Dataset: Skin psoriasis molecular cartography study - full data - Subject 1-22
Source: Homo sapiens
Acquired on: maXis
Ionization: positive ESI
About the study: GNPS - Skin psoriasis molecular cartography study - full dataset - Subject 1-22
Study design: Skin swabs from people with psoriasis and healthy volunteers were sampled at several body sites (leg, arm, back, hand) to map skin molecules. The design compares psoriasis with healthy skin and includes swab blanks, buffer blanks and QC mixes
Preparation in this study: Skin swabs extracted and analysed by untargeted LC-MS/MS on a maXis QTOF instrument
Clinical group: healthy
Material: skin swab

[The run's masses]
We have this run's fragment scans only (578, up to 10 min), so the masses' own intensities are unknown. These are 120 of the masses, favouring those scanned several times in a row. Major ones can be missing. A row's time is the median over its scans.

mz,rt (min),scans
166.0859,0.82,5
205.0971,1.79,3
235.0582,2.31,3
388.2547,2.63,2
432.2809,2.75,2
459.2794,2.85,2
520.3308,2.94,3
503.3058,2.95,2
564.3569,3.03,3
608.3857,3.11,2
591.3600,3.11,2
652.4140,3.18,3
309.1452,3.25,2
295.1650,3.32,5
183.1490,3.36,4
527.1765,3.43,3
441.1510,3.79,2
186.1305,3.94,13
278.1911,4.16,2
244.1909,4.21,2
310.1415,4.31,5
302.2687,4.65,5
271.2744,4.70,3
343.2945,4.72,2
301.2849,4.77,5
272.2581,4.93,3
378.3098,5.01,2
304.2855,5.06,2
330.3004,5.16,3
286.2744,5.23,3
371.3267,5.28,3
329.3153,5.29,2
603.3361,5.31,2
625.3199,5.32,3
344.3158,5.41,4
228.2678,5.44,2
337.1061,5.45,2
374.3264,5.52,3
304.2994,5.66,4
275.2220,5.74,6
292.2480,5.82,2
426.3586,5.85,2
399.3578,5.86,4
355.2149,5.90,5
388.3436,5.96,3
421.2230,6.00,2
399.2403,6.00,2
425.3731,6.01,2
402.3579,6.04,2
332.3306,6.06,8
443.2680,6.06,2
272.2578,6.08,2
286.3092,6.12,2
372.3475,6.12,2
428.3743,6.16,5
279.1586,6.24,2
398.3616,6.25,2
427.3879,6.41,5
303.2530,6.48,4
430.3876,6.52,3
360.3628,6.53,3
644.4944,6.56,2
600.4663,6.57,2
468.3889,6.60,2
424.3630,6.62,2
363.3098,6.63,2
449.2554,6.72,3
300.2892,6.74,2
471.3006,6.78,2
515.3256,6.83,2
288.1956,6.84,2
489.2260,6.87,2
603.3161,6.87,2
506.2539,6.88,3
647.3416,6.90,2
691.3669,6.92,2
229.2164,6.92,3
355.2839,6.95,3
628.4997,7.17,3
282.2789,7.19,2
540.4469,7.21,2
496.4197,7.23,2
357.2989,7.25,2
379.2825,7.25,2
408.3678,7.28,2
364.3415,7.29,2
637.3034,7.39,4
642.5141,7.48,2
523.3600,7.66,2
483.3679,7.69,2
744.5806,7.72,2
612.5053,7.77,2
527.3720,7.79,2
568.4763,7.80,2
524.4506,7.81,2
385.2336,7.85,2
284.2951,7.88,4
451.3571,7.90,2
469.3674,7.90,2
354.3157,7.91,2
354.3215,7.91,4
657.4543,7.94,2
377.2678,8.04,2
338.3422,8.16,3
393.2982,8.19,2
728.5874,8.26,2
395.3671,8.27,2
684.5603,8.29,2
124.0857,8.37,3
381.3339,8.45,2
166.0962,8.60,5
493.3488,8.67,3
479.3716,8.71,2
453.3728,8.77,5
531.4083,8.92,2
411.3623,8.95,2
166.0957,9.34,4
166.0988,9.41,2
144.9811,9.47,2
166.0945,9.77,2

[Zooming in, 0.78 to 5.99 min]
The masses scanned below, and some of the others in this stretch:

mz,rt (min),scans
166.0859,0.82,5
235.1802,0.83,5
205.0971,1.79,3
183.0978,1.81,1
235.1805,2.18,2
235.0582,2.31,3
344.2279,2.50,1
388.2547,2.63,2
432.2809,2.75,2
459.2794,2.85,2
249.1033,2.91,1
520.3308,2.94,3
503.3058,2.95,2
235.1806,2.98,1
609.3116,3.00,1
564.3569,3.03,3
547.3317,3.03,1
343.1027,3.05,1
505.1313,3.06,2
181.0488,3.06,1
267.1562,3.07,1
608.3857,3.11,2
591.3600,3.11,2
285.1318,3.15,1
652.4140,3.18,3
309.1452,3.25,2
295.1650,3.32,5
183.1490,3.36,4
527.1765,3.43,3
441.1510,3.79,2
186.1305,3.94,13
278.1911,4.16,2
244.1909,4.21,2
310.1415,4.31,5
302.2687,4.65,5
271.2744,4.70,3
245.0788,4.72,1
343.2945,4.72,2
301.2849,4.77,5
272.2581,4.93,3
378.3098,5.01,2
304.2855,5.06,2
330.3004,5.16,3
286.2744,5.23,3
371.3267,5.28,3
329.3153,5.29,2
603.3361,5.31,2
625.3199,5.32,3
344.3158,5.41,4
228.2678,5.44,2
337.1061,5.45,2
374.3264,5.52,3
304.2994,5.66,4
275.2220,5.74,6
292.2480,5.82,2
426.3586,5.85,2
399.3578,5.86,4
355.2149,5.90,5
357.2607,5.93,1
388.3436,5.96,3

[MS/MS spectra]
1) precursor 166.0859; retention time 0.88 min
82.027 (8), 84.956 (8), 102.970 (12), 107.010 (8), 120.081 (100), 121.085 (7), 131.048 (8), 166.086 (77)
Tentatively Phenylalanine, NC(Cc1ccccc1)C(=O)O (C9H11NO2, [M+H]+). This scan alone may not settle the call. (p = 0.58).
Peak assignments:
  120.081 = C8H10N+ loss of CH2O2
  131.048 = C9H7O+ loss of H2O + NH3
  166.086 = C9H12NO2+ precursor
Structure candidates for C9H11NO2 [M+H]+, most likely first:
  Phenylalanine, NC(Cc1ccccc1)C(=O)O (0.58)
  none of these (0.42)

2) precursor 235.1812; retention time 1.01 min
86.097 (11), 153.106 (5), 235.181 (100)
C14H23N2O+; most likely C14H22N2O as [M+H]+. No structure assigned. This scan alone may not settle the call. (p = 0.92).
Peak assignments:
  86.097 = C5H12N+
  235.181 = C14H23N2O+ precursor

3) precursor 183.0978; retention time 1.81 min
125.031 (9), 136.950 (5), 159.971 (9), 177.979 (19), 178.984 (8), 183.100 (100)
Ion formula probably C6H11N6O+. This scan alone may not settle the call.

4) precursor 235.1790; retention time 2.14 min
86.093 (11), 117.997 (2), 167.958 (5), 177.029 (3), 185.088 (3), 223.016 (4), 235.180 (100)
Ion formula C14H23N2O+; adduct and structure open. This scan alone may not settle the call.

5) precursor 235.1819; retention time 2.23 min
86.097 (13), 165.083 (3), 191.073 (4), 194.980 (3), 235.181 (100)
C14H23N2O+; most likely C14H22N2O as [M+H]+. No structure assigned. This scan alone may not settle the call. (p = 0.91).
Peak assignments:
  86.097 = C5H12N+
  235.181 = C14H23N2O+ precursor

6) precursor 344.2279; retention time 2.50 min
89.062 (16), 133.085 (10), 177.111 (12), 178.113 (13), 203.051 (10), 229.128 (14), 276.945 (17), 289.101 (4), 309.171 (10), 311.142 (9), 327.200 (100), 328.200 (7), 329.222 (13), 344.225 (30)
C14H30O8, seen as [M+NH4]+; assigned to heptaethylene glycol, OCCOCCOCCOCCOCCOCCOCCO. (p = 0.91). Class: Organooxygen compounds. This scan alone may not settle the call.
Peak assignments:
  133.085 = C6H13O3+ (piece *CCOCCOCCO)
  177.111 = C8H17O4+ (piece *CCOCCOCCOCCO)
  327.200 = C14H31O8+ loss of NH3
  344.225 = C14H34NO8+ precursor
Structure candidates for C14H30O8 [M+NH4]+, most likely first:
  heptaethylene glycol, OCCOCCOCCOCCOCCOCCOCCO (0.91)
  none of these (0.09)

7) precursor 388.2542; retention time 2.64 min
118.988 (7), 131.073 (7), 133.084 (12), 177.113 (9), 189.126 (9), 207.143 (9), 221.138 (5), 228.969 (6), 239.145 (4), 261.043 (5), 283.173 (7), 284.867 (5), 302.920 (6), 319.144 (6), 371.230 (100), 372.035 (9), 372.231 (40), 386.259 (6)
Ion formula C16H38NO9+; adduct and structure open. This scan alone may not settle the call.

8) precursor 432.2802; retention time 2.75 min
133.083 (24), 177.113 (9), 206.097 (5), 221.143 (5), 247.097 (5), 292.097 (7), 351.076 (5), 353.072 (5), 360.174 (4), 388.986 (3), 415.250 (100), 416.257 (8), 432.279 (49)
Ion formula probably C18H42NO10+. Another ion of the same compound would help confirm this. (p = 0.87).
Peak assignments:
  177.113 = C8H17O4+
  415.250 = C18H39O10+ loss of NH3
  432.279 = C18H42NO10+ precursor

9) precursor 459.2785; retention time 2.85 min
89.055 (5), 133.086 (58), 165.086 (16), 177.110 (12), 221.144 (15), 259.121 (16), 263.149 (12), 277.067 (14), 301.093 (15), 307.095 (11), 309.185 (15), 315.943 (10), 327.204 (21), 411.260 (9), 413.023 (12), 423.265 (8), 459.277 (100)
Ion formula C20H43O11+; adduct and structure open. This scan alone may not settle the call.

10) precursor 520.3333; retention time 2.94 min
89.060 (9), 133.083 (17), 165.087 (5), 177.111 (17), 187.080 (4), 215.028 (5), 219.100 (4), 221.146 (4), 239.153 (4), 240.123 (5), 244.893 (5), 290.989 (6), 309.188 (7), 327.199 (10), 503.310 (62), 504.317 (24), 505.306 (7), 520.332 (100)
Ion formula probably C22H50NO12+. This scan alone may not settle the call.

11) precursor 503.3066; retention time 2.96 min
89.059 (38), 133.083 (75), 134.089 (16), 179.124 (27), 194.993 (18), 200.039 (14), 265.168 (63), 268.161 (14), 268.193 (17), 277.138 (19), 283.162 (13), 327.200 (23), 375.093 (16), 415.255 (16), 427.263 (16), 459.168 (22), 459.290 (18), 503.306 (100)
Ion formula probably C22H47O12+. This scan alone may not settle the call. Some main peaks are unassigned, so the spectrum may be mixed.

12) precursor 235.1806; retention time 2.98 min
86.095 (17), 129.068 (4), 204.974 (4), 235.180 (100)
Ion formula C14H23N2O+; adduct and structure open. This scan alone may not settle the call.

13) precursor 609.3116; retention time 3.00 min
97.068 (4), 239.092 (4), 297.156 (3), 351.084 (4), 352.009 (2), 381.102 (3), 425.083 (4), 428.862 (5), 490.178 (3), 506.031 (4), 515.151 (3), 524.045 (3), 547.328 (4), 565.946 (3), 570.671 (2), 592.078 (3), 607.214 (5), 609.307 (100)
Ion formula probably C26H50NaO14+. Another ion of the same compound would help confirm this.

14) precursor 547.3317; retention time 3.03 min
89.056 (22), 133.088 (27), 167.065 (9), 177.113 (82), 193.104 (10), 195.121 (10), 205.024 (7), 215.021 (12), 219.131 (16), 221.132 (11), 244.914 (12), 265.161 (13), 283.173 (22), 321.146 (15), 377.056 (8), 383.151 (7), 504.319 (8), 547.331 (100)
Likely dodecaethylene glycol, OCCOCCOCCOCCOCCOCCOCCOCCOCCOCCOCCOCCO (C24H50O13, [M+H]+).

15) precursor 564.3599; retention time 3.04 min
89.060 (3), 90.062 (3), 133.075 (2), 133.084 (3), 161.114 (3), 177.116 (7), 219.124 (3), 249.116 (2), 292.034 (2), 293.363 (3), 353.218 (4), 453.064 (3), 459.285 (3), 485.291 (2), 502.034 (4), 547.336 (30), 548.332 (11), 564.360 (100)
Elutes with scan 14, and together they fit one molecule, C24H50O13, as [M+H]+ there and [M+NH4]+ here. The ion is then C24H54NO13+.
Peak assignments:
  89.060 = C4H9O2+
  177.116 = C11H15NO+•
  219.124 = C10H19O5+
  459.285 = C23H41NO8+•
  547.336 = C24H51O13+ loss of NH3
  564.360 = C24H54NO13+ precursor

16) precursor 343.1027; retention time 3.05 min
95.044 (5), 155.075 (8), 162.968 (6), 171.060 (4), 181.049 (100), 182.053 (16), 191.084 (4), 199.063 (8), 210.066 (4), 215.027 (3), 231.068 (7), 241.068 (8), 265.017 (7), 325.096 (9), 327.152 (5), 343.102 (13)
Ion formula C15H19O9+; adduct and structure open. This scan alone may not settle the call. (p = 0.95).
Peak assignments:
  181.049 = C9H9O4+
  343.102 = C15H19O9+ precursor
Structure candidates for C15H20O10 [M+H-H2O]+, most likely first:
  COc1cc(C(=O)OCC2OC(O)C(O)C(O)C2O)cc(OC)c1O (0.27)
  Benzoic acid + 1O, 2MeO, O-Hex, COc1cc(C(=O)OC2OC(CO)C(O)C(O)C2O)cc(OC)c1O (0.06)
  none of these (0.67)

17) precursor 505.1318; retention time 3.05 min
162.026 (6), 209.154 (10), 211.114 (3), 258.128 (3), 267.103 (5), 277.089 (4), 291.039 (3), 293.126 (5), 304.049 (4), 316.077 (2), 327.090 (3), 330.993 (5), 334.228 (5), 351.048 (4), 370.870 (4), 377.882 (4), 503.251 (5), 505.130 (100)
Ion formula probably C22H26NaO12+. This scan alone may not settle the call.

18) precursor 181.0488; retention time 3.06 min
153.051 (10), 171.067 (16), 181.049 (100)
Ion formula probably C9H9O4+. This scan alone may not settle the call.

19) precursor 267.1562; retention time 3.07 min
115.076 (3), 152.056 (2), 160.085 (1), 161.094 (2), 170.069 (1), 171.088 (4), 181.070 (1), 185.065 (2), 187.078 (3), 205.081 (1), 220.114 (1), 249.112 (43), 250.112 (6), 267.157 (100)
Ion formula probably C13H24NaO4+. This scan alone may not settle the call.

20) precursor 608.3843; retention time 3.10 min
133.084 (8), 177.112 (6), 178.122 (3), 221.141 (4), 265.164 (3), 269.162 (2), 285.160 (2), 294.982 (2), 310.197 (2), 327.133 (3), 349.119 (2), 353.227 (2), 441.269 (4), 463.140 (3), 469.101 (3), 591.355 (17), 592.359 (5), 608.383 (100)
Ion formula probably C26H58NO14+. (p = 0.89). Class: Organooxygen compounds.
Peak assignments:
  177.112 = C8H17O4+
  178.122 = C11H16NO+
  221.141 = C13H19NO2+•
  265.164 = C12H25O6+
  269.162 = C14H23NO4+•
  327.133 = C15H21NO7+•
  591.355 = C26H55O14+ loss of NH3
  608.383 = C26H58NO14+ precursor

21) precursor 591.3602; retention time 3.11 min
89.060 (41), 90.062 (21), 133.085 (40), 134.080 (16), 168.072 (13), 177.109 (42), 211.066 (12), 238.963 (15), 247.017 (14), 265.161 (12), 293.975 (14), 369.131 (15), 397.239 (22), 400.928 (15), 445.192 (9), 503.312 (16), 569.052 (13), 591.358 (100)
Ion formula probably C26H55O14+.

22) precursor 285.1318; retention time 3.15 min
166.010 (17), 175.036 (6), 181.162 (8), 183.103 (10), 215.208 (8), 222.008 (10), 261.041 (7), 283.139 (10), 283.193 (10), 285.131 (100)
Ion formula C12H22NaO6+; adduct and structure open. Another ion of the same compound would help confirm this.

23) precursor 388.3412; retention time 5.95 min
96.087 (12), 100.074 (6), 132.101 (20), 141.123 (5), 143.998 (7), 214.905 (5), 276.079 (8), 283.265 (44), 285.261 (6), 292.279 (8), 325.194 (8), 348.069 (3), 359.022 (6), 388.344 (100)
Ion formula probably C22H46NO4+.

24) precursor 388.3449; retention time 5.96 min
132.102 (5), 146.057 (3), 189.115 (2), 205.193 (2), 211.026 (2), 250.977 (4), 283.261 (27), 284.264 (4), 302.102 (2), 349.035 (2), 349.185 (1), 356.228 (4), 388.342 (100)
Ion formula probably C22H46NO4+. This scan alone may not settle the call. (p = 0.72).
Peak assignments:
  132.102 = C6H14NO2+
  205.193 = C15H25+
  283.261 = C18H35O2+
  388.342 = C22H46NO4+ precursor

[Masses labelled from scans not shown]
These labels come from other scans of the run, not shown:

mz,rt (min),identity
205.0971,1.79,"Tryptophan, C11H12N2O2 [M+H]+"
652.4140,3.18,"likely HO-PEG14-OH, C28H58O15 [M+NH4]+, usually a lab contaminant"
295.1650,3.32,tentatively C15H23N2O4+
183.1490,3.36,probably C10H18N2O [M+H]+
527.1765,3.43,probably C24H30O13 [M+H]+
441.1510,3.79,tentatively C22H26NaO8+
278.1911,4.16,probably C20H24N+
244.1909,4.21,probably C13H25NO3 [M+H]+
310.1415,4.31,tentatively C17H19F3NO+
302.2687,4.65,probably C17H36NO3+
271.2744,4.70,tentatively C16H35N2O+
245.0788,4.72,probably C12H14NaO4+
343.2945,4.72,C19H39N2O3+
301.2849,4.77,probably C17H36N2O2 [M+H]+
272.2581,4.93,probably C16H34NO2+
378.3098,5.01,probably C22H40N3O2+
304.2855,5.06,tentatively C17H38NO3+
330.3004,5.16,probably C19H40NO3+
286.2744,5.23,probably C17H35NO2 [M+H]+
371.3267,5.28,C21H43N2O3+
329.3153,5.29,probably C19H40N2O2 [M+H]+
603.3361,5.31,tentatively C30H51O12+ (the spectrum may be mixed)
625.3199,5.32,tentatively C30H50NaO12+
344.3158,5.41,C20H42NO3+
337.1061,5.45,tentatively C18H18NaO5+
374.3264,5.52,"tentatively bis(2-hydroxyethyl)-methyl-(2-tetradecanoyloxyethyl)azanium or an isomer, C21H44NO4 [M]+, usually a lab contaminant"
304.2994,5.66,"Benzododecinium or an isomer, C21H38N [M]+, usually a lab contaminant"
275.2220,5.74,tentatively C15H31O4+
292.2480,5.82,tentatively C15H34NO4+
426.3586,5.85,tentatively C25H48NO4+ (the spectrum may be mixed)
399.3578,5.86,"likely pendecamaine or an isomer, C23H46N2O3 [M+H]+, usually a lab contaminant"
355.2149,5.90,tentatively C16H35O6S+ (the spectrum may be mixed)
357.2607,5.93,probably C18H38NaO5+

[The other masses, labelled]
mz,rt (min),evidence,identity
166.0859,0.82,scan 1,"tentatively Phenylalanine, C9H11NO2 [M+H]+"
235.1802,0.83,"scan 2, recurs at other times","probably C14H22N2O [M+H]+ (perhaps background, or a peak's tail)"
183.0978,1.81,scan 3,tentatively C6H11N6O+
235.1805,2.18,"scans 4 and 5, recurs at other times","probably C14H22N2O [M+H]+ (perhaps background, or a peak's tail)"
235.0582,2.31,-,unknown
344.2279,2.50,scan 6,"likely heptaethylene glycol, C14H30O8 [M+NH4]+, usually a lab contaminant"
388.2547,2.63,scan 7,probably C16H38NO9+
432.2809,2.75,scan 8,tentatively C18H42NO10+
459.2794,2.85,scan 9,probably C20H43O11+
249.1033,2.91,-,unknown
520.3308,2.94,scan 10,"tentatively C22H50NO12+, in a PEG-type series, so probably a contaminant"
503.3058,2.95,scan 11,tentatively C22H47O12+ (the spectrum may be mixed)
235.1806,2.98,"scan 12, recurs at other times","probably C14H23N2O+ (perhaps background, or a peak's tail)"
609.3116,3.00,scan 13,tentatively C26H50NaO14+
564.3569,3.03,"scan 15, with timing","probably [M+NH4]+ of the molecule that gives 547.3317 (likely dodecaethylene glycol), usually a lab contaminant"
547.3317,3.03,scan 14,"likely dodecaethylene glycol, C24H50O13 [M+H]+, usually a lab contaminant"
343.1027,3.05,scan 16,probably C15H19O9+
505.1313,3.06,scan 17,tentatively C22H26NaO12+
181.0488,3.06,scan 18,tentatively C9H9O4+
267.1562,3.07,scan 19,tentatively C13H24NaO4+
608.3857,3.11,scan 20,"tentatively C26H58NO14+, in a PEG-type series, so probably a contaminant"
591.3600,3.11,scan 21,tentatively C26H55O14+
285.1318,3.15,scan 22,probably C12H22NaO6+
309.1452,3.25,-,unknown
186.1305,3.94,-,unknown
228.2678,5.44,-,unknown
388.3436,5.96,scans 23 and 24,tentatively C22H46NO4+

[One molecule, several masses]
- At 3.03 min, 2 masses probably come from one molecule, likely dodecaethylene glycol (C24H50O13), usually a lab contaminant: 547.3317 [M+H]+ and 564.3569 [M+NH4]+.